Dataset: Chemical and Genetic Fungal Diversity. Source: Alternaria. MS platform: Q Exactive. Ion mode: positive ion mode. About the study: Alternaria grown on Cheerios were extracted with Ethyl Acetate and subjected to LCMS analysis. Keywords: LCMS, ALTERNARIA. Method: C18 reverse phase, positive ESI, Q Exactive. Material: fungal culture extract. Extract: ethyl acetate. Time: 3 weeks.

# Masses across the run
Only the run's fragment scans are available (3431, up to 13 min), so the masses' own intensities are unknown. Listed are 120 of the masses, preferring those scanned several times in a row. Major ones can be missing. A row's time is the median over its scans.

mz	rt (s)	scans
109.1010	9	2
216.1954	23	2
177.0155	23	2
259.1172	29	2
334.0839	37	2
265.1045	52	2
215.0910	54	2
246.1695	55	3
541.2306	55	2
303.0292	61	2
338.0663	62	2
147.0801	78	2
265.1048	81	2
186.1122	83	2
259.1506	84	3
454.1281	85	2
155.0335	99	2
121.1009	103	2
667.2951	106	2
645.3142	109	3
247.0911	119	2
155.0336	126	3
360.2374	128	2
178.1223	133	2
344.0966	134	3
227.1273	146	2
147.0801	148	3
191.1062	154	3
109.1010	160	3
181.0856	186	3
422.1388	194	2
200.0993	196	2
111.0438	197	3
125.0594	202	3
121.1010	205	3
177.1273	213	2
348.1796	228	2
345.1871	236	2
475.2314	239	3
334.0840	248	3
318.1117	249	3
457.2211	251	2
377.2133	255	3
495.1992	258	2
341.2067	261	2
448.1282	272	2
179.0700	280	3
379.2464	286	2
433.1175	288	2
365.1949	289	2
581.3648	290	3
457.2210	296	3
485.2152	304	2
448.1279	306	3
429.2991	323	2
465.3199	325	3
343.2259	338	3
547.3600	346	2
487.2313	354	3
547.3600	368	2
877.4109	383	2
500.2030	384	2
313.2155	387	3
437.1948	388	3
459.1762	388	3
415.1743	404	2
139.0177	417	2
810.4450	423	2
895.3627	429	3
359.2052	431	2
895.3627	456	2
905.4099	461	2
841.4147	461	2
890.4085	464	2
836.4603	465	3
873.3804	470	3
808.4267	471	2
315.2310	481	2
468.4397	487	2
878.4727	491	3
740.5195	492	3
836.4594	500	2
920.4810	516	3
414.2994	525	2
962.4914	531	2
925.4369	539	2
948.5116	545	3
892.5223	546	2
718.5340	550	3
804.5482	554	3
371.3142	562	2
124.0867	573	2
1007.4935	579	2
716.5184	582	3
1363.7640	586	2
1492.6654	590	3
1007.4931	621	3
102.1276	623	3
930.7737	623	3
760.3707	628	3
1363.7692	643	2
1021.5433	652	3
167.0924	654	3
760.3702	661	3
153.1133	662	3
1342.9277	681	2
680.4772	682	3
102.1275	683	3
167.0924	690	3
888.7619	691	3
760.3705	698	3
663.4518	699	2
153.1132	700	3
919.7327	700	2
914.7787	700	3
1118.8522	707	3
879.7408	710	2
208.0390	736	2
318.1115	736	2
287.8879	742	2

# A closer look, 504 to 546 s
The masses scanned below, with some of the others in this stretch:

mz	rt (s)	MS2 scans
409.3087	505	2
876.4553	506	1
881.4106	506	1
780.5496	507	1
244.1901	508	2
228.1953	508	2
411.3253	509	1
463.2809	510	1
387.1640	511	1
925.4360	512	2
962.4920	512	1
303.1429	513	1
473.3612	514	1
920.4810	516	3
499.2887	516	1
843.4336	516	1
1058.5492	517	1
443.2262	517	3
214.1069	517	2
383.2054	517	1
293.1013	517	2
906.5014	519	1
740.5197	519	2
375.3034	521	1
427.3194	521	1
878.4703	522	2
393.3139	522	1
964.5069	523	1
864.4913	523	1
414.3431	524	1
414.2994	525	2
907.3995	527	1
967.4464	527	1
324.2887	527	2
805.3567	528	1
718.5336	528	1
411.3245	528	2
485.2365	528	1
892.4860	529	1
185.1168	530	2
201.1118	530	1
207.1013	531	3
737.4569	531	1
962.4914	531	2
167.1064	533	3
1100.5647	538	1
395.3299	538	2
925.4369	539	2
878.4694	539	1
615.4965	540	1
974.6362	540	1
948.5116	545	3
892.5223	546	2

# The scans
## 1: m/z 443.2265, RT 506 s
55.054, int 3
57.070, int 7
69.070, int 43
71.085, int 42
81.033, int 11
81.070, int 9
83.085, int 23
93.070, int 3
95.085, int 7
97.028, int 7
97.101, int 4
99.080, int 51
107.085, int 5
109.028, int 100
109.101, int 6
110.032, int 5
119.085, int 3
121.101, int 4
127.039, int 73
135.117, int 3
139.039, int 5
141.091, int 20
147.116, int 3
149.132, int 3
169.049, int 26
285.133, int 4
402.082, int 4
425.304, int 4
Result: Best ion formula, uncertain: C22H35O9+. Confidence 0.77.
Peaks: 57.070 = C4H9+; 69.070 = C5H9+; 71.085 = C5H11+; 81.033 = C5H5O+; 81.070 = C6H9+; 83.085 = C6H11+; 95.085 = C7H11+; 97.028 = C5H5O2+; 99.080 = C6H11O+; 107.085 = C8H11+; 109.028 = C6H5O2+; 109.101 = C8H13+; 127.039 = C6H7O3+; 139.039 = C7H7O3+; 141.091 = C8H13O2+; 169.049 = C8H9O4+; 285.133 = C14H21O6+

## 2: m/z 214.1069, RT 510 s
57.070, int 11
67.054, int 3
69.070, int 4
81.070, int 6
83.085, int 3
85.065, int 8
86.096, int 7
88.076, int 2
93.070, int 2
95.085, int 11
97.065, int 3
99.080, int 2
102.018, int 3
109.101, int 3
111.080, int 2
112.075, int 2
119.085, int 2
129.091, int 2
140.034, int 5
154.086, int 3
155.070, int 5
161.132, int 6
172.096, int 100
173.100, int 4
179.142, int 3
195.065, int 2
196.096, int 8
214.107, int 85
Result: Composition C10H16NO4+; not identified further. Confidence 1.00.
Peaks: 57.070 = C4H9+; 81.070 = C6H9+; 85.065 = C5H9O+; 86.096 = C5H12N+; 95.085 = C7H11+; 140.034 = C6H6NO3+ (loss of C4H10O); 155.070 = C8H11O3+ (loss of C2H5NO); 172.096 = C8H14NO3+ (loss of C2H2O); 196.096 = C10H14NO3+ (loss of H2O); 214.107 = precursor

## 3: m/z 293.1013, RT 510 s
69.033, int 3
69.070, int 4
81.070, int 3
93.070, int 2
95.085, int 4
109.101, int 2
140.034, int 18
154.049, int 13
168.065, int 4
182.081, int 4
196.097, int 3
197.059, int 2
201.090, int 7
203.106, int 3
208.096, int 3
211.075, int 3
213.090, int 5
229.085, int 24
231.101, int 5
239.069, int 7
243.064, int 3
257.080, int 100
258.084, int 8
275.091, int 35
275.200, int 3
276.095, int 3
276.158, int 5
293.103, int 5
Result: [M+H]+ of C15H16O6. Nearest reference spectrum Altenuene, COc1cc(O)c2c(c1)C1=CC(O)C(O)CC1(C)OC2=O; the fit is partial, so an isomer is as likely. Compound class: Organoheterocyclic compounds / Benzopyrans.
Peaks: 69.033 = C4H5O+; 201.090 = C13H13O2+ (loss of C2H4O4); 203.106 = C13H15O2+ (loss of C2H2O4); 211.075 = C14H11O2+; 213.090 = C14H13O2+ (loss of CH4O4); 229.085 = C14H13O3+ (loss of CH2O2 + H2O); 231.101 = C14H15O3+ (loss of CH2O3); 239.069 = C15H11O3+ (loss of 3 H2O); 257.080 = C15H13O4+ (loss of 2 H2O); 275.091 = C15H15O5+ (loss of H2O); 293.103 = precursor

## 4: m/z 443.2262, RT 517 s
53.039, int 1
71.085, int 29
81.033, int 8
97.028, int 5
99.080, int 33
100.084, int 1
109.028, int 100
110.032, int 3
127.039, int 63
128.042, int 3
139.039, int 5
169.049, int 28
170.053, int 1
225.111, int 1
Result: Composition C22H35O9+; not identified further. Confidence 0.97.
Peaks: 71.085 = C5H11+; 81.033 = C5H5O+; 97.028 = C5H5O2+; 99.080 = C6H11O+; 109.028 = C6H5O2+; 127.039 = C6H7O3+; 139.039 = C7H7O3+; 169.049 = C8H9O4+

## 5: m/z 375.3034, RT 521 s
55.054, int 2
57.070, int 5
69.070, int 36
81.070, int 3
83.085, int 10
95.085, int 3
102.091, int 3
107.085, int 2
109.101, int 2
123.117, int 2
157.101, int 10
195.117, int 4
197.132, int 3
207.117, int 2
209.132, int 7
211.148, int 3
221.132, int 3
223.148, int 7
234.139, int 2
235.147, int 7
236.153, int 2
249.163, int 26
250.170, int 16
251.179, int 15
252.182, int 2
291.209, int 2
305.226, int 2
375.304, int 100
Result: Composition C28H39+; not identified further. Confidence 1.00.
Peaks: 55.054 = C4H7+; 57.070 = C4H9+; 69.070 = C5H9+; 81.070 = C6H9+; 83.085 = C6H11+; 95.085 = C7H11+; 107.085 = C8H11+; 109.101 = C8H13+; 123.117 = C9H15+; 157.101 = C12H13+; 195.117 = C15H15+; 197.132 = C15H17+; 207.117 = C16H15+; 209.132 = C16H17+; 211.148 = C16H19+; 221.132 = C17H17+; 223.148 = C17H19+; 235.147 = C18H19+; 249.163 = C19H21+; 250.170 = C19H22+•; 251.179 = C19H23+; 291.209 = C22H27+ (loss of C6H12); 305.226 = C23H29+ (loss of C5H10); 375.304 = precursor

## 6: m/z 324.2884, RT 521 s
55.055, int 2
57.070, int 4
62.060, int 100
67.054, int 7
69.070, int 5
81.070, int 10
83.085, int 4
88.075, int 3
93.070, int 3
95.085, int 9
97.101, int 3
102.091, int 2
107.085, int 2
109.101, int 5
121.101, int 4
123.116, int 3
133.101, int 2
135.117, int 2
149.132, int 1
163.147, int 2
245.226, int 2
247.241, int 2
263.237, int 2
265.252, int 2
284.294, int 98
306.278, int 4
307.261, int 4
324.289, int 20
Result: NAE 18:2, C20H37NO2, [M+H]+; N-acylethanolamine by its class-specific fragments.
Peaks: 57.070 = C4H9+; 62.060 = C2H8NO+; 67.054 = C5H7+; 69.070 = C5H9+; 81.070 = C6H9+; 83.085 = C6H11+; 95.085 = C7H11+; 109.101 = C8H13+; 306.278 = C20H36NO+ (loss of H2O); 324.289 = precursor

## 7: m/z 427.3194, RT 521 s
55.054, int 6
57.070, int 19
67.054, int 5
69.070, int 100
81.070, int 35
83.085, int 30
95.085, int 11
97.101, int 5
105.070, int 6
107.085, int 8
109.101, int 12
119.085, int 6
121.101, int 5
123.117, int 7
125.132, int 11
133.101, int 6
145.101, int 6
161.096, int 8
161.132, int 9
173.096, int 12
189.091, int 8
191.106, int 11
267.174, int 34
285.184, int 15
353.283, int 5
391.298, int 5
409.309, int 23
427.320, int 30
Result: C28H43O3+; most likely C28H42O3 as [M+H]+. No structure assigned. Confidence 0.81. Likely class: Steroids and steroid derivatives.
Peaks: 55.054 = C4H7+; 57.070 = C4H9+; 67.054 = C5H7+; 69.070 = C5H9+; 81.070 = C6H9+; 83.085 = C6H11+; 95.085 = C7H11+; 97.101 = C7H13+; 105.070 = C8H9+; 107.085 = C8H11+; 109.101 = C8H13+; 119.085 = C9H11+; 123.117 = C9H15+; 125.132 = C9H17+; 133.101 = C10H13+; 145.101 = C11H13+; 161.096 = C11H13O+; 161.132 = C12H17+; 173.096 = C12H13O+; 189.091 = C12H13O2+; 191.106 = C12H15O2+; 267.174 = C19H23O+; 285.184 = C19H25O2+; 353.283 = C25H37O+ (loss of C3H6O2); 391.298 = C28H39O+ (loss of 2 H2O); 409.309 = C28H41O2+ (loss of H2O); 427.320 = precursor
Possible structures for C28H42O3 [M+H]+ (probability): 5,8-Epidioxyergosta-6,9(11),22-trien-3-ol, CC(C)C(C)C=CC(C)C1CCC2C34C=CC5(CC(O)CCC5(C)C3=CCC12C)OO4, p=0.07; CC(C)C(C)C=CC(C)C1CCC2C3C(=O)C4OC45CC(O)CCC5(C)C3=CCC12C, p=0.06; something else, p=0.87

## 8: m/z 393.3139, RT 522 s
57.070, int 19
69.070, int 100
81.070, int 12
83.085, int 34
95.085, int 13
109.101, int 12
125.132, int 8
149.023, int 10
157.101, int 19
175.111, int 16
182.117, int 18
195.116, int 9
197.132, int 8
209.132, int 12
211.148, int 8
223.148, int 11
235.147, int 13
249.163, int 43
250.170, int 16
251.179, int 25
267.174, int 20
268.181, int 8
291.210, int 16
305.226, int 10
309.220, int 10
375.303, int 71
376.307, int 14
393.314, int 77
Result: Composition C28H41O+; not identified further. Confidence 0.96. Likely class: Steroids and steroid derivatives.
Peaks: 57.070 = C4H9+; 69.070 = C5H9+; 81.070 = C6H9+; 83.085 = C6H11+; 95.085 = C7H11+; 109.101 = C8H13+; 125.132 = C9H17+; 157.101 = C12H13+; 175.111 = C12H15O+; 195.116 = C15H15+; 197.132 = C15H17+; 209.132 = C16H17+; 211.148 = C16H19+; 223.148 = C17H19+; 235.147 = C18H19+; 249.163 = C19H21+; 251.179 = C19H23+; 267.174 = C19H23O+; 291.210 = C22H27+; 305.226 = C23H29+ (loss of C5H12O); 309.220 = C22H29O+ (loss of C6H12); 375.303 = C28H39+ (loss of H2O); 393.314 = precursor

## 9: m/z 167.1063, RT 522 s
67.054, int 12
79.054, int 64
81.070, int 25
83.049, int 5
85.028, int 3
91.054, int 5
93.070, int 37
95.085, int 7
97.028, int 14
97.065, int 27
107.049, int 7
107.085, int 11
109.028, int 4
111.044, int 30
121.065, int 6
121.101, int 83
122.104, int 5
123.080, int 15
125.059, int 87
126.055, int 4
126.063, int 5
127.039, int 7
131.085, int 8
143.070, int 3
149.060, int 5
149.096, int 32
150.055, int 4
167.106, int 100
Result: Composition C10H15O2+; not identified further. Confidence 1.00.
Peaks: 67.054 = C5H7+; 79.054 = C6H7+ (loss of C4H8O2); 81.070 = C6H9+ (loss of C4H6O2); 83.049 = C5H7O+ (loss of C5H8O); 91.054 = C7H7+ (loss of C3H8O2); 93.070 = C7H9+ (loss of C3H6O2); 95.085 = C7H11+ (loss of C3H4O2); 97.028 = C5H5O2+ (loss of C5H10); 97.065 = C6H9O+ (loss of C4H6O); 107.049 = C7H7O+ (loss of C3H8O); 107.085 = C8H11+ (loss of C2H4O2); 109.028 = C6H5O2+ (loss of C4H10); 111.044 = C6H7O2+ (loss of C4H8); 121.065 = C8H9O+ (loss of C2H6O); 123.080 = C8H11O+ (loss of C2H4O); 125.059 = C7H9O2+ (loss of C3H6); 131.085 = C10H11+ (loss of 2 H2O); 149.096 = C10H13O+ (loss of H2O); 167.106 = precursor

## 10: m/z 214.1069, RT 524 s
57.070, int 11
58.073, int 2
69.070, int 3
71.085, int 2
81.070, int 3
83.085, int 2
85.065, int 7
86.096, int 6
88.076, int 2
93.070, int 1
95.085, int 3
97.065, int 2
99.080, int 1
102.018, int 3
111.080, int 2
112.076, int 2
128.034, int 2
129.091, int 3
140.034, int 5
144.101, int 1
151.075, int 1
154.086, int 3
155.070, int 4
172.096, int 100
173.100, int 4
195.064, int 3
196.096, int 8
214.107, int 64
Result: Composition C10H16NO4+; not identified further. Confidence 1.00.
Peaks: 57.070 = C4H9+; 85.065 = C5H9O+; 86.096 = C5H12N+; 140.034 = C6H6NO3+ (loss of C4H10O); 155.070 = C8H11O3+ (loss of C2H5NO); 172.096 = C8H14NO3+ (loss of C2H2O); 196.096 = C10H14NO3+ (loss of H2O); 214.107 = precursor

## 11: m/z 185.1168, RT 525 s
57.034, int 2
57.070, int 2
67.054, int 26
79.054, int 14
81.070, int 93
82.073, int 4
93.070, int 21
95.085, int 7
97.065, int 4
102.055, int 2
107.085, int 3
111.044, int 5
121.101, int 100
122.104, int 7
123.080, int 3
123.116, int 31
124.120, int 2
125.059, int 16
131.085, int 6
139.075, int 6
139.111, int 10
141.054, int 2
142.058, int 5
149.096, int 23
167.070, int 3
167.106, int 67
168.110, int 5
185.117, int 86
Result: C10H17O3+; most likely C10H16O3 as [M+H]+. No structure assigned. Confidence 0.94.
Peaks: 67.054 = C5H7+; 79.054 = C6H7+; 81.070 = C6H9+; 93.070 = C7H9+ (loss of C3H8O3); 95.085 = C7H11+ (loss of C3H6O3); 111.044 = C6H7O2+ (loss of C4H10O); 123.116 = C9H15+ (loss of CH2O3); 125.059 = C7H9O2+ (loss of C3H8O); 131.085 = C10H11+ (loss of 3 H2O); 139.075 = C8H11O2+ (loss of C2H6O); 139.111 = C9H15O+ (loss of CH2O2); 149.096 = C10H13O+ (loss of 2 H2O); 167.106 = C10H15O2+ (loss of H2O); 185.117 = precursor

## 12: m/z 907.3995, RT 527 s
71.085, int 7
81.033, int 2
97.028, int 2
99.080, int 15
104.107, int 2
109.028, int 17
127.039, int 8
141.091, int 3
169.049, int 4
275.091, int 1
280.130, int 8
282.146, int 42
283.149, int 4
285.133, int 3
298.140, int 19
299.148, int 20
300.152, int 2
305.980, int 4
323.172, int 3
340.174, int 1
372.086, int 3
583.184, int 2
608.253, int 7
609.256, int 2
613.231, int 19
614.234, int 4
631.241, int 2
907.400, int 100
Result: Fragments with one fitting formula: 169.049 C8H9O4+, 141.091 C8H13O2+, 127.039 C6H7O3+, 109.028 C6H5O2+, 99.080 C6H11O+, 71.085 C5H11+.

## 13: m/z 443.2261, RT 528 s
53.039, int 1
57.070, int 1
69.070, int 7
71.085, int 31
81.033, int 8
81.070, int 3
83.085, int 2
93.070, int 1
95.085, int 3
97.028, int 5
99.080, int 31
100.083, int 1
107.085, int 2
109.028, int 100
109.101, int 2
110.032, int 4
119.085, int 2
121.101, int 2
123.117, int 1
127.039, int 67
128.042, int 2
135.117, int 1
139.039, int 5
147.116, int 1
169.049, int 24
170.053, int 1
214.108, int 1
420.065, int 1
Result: Composition C22H35O9+; not identified further. Confidence 0.97.
Peaks: 69.070 = C5H9+; 71.085 = C5H11+; 81.033 = C5H5O+; 97.028 = C5H5O2+; 99.080 = C6H11O+; 109.028 = C6H5O2+; 127.039 = C6H7O3+; 139.039 = C7H7O3+; 169.049 = C8H9O4+

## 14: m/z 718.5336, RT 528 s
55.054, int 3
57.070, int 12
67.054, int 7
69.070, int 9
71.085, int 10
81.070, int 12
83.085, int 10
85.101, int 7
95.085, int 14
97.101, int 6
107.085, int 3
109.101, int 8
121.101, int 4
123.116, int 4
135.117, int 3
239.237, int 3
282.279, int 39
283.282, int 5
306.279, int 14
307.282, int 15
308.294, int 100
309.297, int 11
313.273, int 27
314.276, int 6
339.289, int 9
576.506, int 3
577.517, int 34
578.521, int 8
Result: [M+H]+ of PE 34:1, C39H76NO8P (rule-based lipid annotation). Only the total of carbons and double bonds is known.
Peaks: 57.070 = C4H9+; 67.054 = C5H7+; 69.070 = C5H9+; 71.085 = C5H11+; 81.070 = C6H9+; 83.085 = C6H11+; 85.101 = C6H13+; 95.085 = C7H11+; 97.101 = C7H13+; 109.101 = C8H13+; 123.116 = C9H15+; 282.279 = C18H36NO+; 306.279 = C20H36NO+; 308.294 = C20H38NO+; 313.273 = C19H37O3+; 339.289 = C21H39O3+; 577.517 = C37H69O4+

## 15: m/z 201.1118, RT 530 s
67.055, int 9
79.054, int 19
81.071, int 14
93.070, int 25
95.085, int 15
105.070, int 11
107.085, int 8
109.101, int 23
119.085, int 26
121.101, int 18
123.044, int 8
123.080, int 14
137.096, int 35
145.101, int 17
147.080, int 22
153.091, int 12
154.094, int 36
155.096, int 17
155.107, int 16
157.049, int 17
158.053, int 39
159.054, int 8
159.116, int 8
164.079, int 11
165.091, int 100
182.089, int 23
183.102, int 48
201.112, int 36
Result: C10H17O4+; most likely C10H16O4 as [M+H]+. No structure assigned. Confidence 0.94.
Peaks: 67.055 = C5H7+; 79.054 = C6H7+; 81.071 = C6H9+; 93.070 = C7H9+; 95.085 = C7H11+; 105.070 = C8H9+; 107.085 = C8H11+ (loss of C2H6O4); 109.101 = C8H13+ (loss of C2H4O4); 119.085 = C9H11+; 123.044 = C7H7O2+; 123.080 = C8H11O+ (loss of C2H6O3); 137.096 = C9H13O+ (loss of CH2O2 + H2O); 147.080 = C10H11O+ (loss of 3 H2O); 153.091 = C9H13O2+ (loss of CH4O2); 155.107 = C9H15O2+ (loss of CH2O2); 157.049 = C7H9O4+ (loss of C3H8); 165.091 = C10H13O2+ (loss of 2 H2O); 201.112 = precursor

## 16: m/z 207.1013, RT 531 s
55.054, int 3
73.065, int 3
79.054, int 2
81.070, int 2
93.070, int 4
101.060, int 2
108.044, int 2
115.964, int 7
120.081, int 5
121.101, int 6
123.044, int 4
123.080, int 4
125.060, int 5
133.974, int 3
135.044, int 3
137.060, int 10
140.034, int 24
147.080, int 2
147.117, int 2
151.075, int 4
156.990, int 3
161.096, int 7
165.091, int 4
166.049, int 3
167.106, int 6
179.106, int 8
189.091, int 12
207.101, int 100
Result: Precursor loses H2O to 189.091, CO to 179.106, C2H2O to 165.091, CH2O2 to 161.096. Fragments with one fitting formula: 165.091 C10H13O2+, 147.117 C11H15+, 137.060 C8H9O2+, 125.060 C7H9O2+, 123.080 C8H11O+, 123.044 C7H7O2+, 101.060 C5H9O2+, 93.070 C7H9+, 81.070 C6H9+, 79.054 C6H7+, 73.065 C4H9O+, 55.054 C4H7+.

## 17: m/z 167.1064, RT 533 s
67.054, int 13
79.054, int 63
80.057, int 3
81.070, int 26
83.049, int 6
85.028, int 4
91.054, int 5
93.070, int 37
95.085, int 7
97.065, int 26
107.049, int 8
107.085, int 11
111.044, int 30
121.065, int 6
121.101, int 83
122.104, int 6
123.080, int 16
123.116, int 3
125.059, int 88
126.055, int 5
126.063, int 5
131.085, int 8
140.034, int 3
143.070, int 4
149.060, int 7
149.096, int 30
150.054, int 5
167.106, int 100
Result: Composition C10H15O2+; not identified further. Confidence 1.00.
Peaks: 67.054 = C5H7+; 79.054 = C6H7+ (loss of C4H8O2); 81.070 = C6H9+ (loss of C4H6O2); 83.049 = C5H7O+ (loss of C5H8O); 85.028 = C4H5O2+ (loss of C6H10); 91.054 = C7H7+ (loss of C3H8O2); 93.070 = C7H9+ (loss of C3H6O2); 95.085 = C7H11+ (loss of C3H4O2); 97.065 = C6H9O+ (loss of C4H6O); 107.049 = C7H7O+ (loss of C3H8O); 107.085 = C8H11+ (loss of C2H4O2); 111.044 = C6H7O2+ (loss of C4H8); 121.065 = C8H9O+ (loss of C2H6O); 123.080 = C8H11O+ (loss of C2H4O); 125.059 = C7H9O2+ (loss of C3H6); 131.085 = C10H11+ (loss of 2 H2O); 149.096 = C10H13O+ (loss of H2O); 167.106 = precursor

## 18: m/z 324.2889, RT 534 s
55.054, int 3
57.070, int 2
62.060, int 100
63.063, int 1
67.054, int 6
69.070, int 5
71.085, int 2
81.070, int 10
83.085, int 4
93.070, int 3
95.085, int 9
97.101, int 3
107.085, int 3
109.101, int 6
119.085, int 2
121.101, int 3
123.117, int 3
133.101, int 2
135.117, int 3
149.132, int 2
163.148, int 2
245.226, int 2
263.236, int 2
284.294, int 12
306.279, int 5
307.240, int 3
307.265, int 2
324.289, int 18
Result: Lipid NAE 18:2 (C20H37NO2, [M+H]+); chains and positions are not fixed. Confidence 0.96.
Peaks: 62.060 = C2H8NO+; 67.054 = C5H7+; 69.070 = C5H9+; 81.070 = C6H9+; 83.085 = C6H11+; 95.085 = C7H11+; 109.101 = C8H13+; 306.279 = C20H36NO+ (loss of H2O); 324.289 = precursor

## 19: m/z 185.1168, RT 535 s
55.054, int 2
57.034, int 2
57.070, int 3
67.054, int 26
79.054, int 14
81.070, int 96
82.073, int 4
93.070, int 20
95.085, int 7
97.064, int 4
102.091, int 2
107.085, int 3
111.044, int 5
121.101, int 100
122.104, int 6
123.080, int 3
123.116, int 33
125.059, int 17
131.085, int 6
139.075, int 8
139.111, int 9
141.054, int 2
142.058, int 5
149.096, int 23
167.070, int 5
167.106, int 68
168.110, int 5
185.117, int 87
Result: C10H17O3+; most likely C10H16O3 as [M+H]+. No structure assigned. Confidence 0.94.
Peaks: 67.054 = C5H7+; 79.054 = C6H7+; 81.070 = C6H9+; 93.070 = C7H9+ (loss of C3H8O3); 95.085 = C7H11+ (loss of C3H6O3); 111.044 = C6H7O2+ (loss of C4H10O); 123.116 = C9H15+ (loss of CH2O3); 125.059 = C7H9O2+ (loss of C3H8O); 131.085 = C10H11+ (loss of 3 H2O); 139.075 = C8H11O2+ (loss of C2H6O); 139.111 = C9H15O+ (loss of CH2O2); 149.096 = C10H13O+ (loss of 2 H2O); 167.106 = C10H15O2+ (loss of H2O); 185.117 = precursor

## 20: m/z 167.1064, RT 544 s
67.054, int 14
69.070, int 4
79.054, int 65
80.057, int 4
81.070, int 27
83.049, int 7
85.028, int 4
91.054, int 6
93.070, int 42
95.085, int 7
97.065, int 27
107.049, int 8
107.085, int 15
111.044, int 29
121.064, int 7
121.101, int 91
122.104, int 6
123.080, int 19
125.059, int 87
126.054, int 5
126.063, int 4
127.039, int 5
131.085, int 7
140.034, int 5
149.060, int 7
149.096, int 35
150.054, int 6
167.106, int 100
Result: Composition C10H15O2+; not identified further. Confidence 1.00.
Peaks: 67.054 = C5H7+; 69.070 = C5H9+ (loss of C5H6O2); 79.054 = C6H7+ (loss of C4H8O2); 81.070 = C6H9+ (loss of C4H6O2); 83.049 = C5H7O+ (loss of C5H8O); 85.028 = C4H5O2+ (loss of C6H10); 91.054 = C7H7+ (loss of C3H8O2); 93.070 = C7H9+ (loss of C3H6O2); 95.085 = C7H11+ (loss of C3H4O2); 97.065 = C6H9O+ (loss of C4H6O); 107.049 = C7H7O+ (loss of C3H8O); 107.085 = C8H11+ (loss of C2H4O2); 111.044 = C6H7O2+ (loss of C4H8); 121.064 = C8H9O+ (loss of C2H6O); 123.080 = C8H11O+ (loss of C2H4O); 125.059 = C7H9O2+ (loss of C3H6); 131.085 = C10H11+ (loss of 2 H2O); 149.096 = C10H13O+ (loss of H2O); 167.106 = precursor

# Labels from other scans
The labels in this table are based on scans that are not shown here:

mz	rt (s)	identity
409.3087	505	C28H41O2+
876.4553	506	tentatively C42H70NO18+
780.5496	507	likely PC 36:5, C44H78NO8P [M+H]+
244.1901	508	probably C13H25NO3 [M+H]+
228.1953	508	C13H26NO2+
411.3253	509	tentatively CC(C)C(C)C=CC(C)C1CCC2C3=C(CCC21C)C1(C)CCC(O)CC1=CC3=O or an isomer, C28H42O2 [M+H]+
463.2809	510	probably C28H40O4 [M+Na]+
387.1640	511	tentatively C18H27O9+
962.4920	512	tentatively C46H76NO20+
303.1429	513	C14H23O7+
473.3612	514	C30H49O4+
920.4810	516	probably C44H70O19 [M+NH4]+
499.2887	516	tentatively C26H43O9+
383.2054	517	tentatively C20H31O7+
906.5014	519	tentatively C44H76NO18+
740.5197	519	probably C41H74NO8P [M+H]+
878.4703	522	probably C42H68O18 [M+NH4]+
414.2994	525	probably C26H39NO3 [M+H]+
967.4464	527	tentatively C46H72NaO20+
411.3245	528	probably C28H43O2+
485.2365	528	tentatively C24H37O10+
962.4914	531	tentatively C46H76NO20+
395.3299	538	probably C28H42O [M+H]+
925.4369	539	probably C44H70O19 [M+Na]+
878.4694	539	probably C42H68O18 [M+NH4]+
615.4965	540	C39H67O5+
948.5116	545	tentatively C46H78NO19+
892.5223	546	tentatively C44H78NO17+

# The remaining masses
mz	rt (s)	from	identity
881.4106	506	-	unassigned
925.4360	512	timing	probably [M+Na]+ of the molecule that gives 920.4810 (C44H70O19)
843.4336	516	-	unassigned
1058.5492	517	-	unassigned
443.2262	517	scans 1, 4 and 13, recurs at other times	tentatively C22H35O9+ (perhaps background, or a peak's tail)
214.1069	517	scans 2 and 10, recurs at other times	C10H16NO4+ (perhaps background, or a peak's tail)
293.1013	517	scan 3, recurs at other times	tentatively Altenuene or an isomer, C15H16O6 [M+H]+ (perhaps background, or a peak's tail)
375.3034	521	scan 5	C28H39+
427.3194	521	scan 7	probably C28H42O3 [M+H]+
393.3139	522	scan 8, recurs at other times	C28H41O+ (perhaps background, or a peak's tail)
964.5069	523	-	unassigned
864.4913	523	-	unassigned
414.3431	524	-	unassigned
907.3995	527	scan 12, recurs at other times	unassigned (perhaps background, or a peak's tail)
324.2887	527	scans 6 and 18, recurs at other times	NAE 18:2, C20H37NO2 [M+H]+ (perhaps background, or a peak's tail)
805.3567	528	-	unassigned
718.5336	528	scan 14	PE 34:1, C39H76NO8P [M+H]+
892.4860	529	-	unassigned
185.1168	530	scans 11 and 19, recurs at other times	probably C10H16O3 [M+H]+ (perhaps background, or a peak's tail)
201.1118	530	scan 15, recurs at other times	probably C10H16O4 [M+H]+ (perhaps background, or a peak's tail)
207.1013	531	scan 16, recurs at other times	unassigned (perhaps background, or a peak's tail)
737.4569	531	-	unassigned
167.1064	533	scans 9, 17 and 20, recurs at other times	C10H15O2+ (perhaps background, or a peak's tail)
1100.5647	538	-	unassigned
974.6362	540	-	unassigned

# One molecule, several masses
- At 516 s, 2 masses probably come from one molecule, C44H70O19: 920.4810 [M+NH4]+ and 925.4360 [M+Na]+.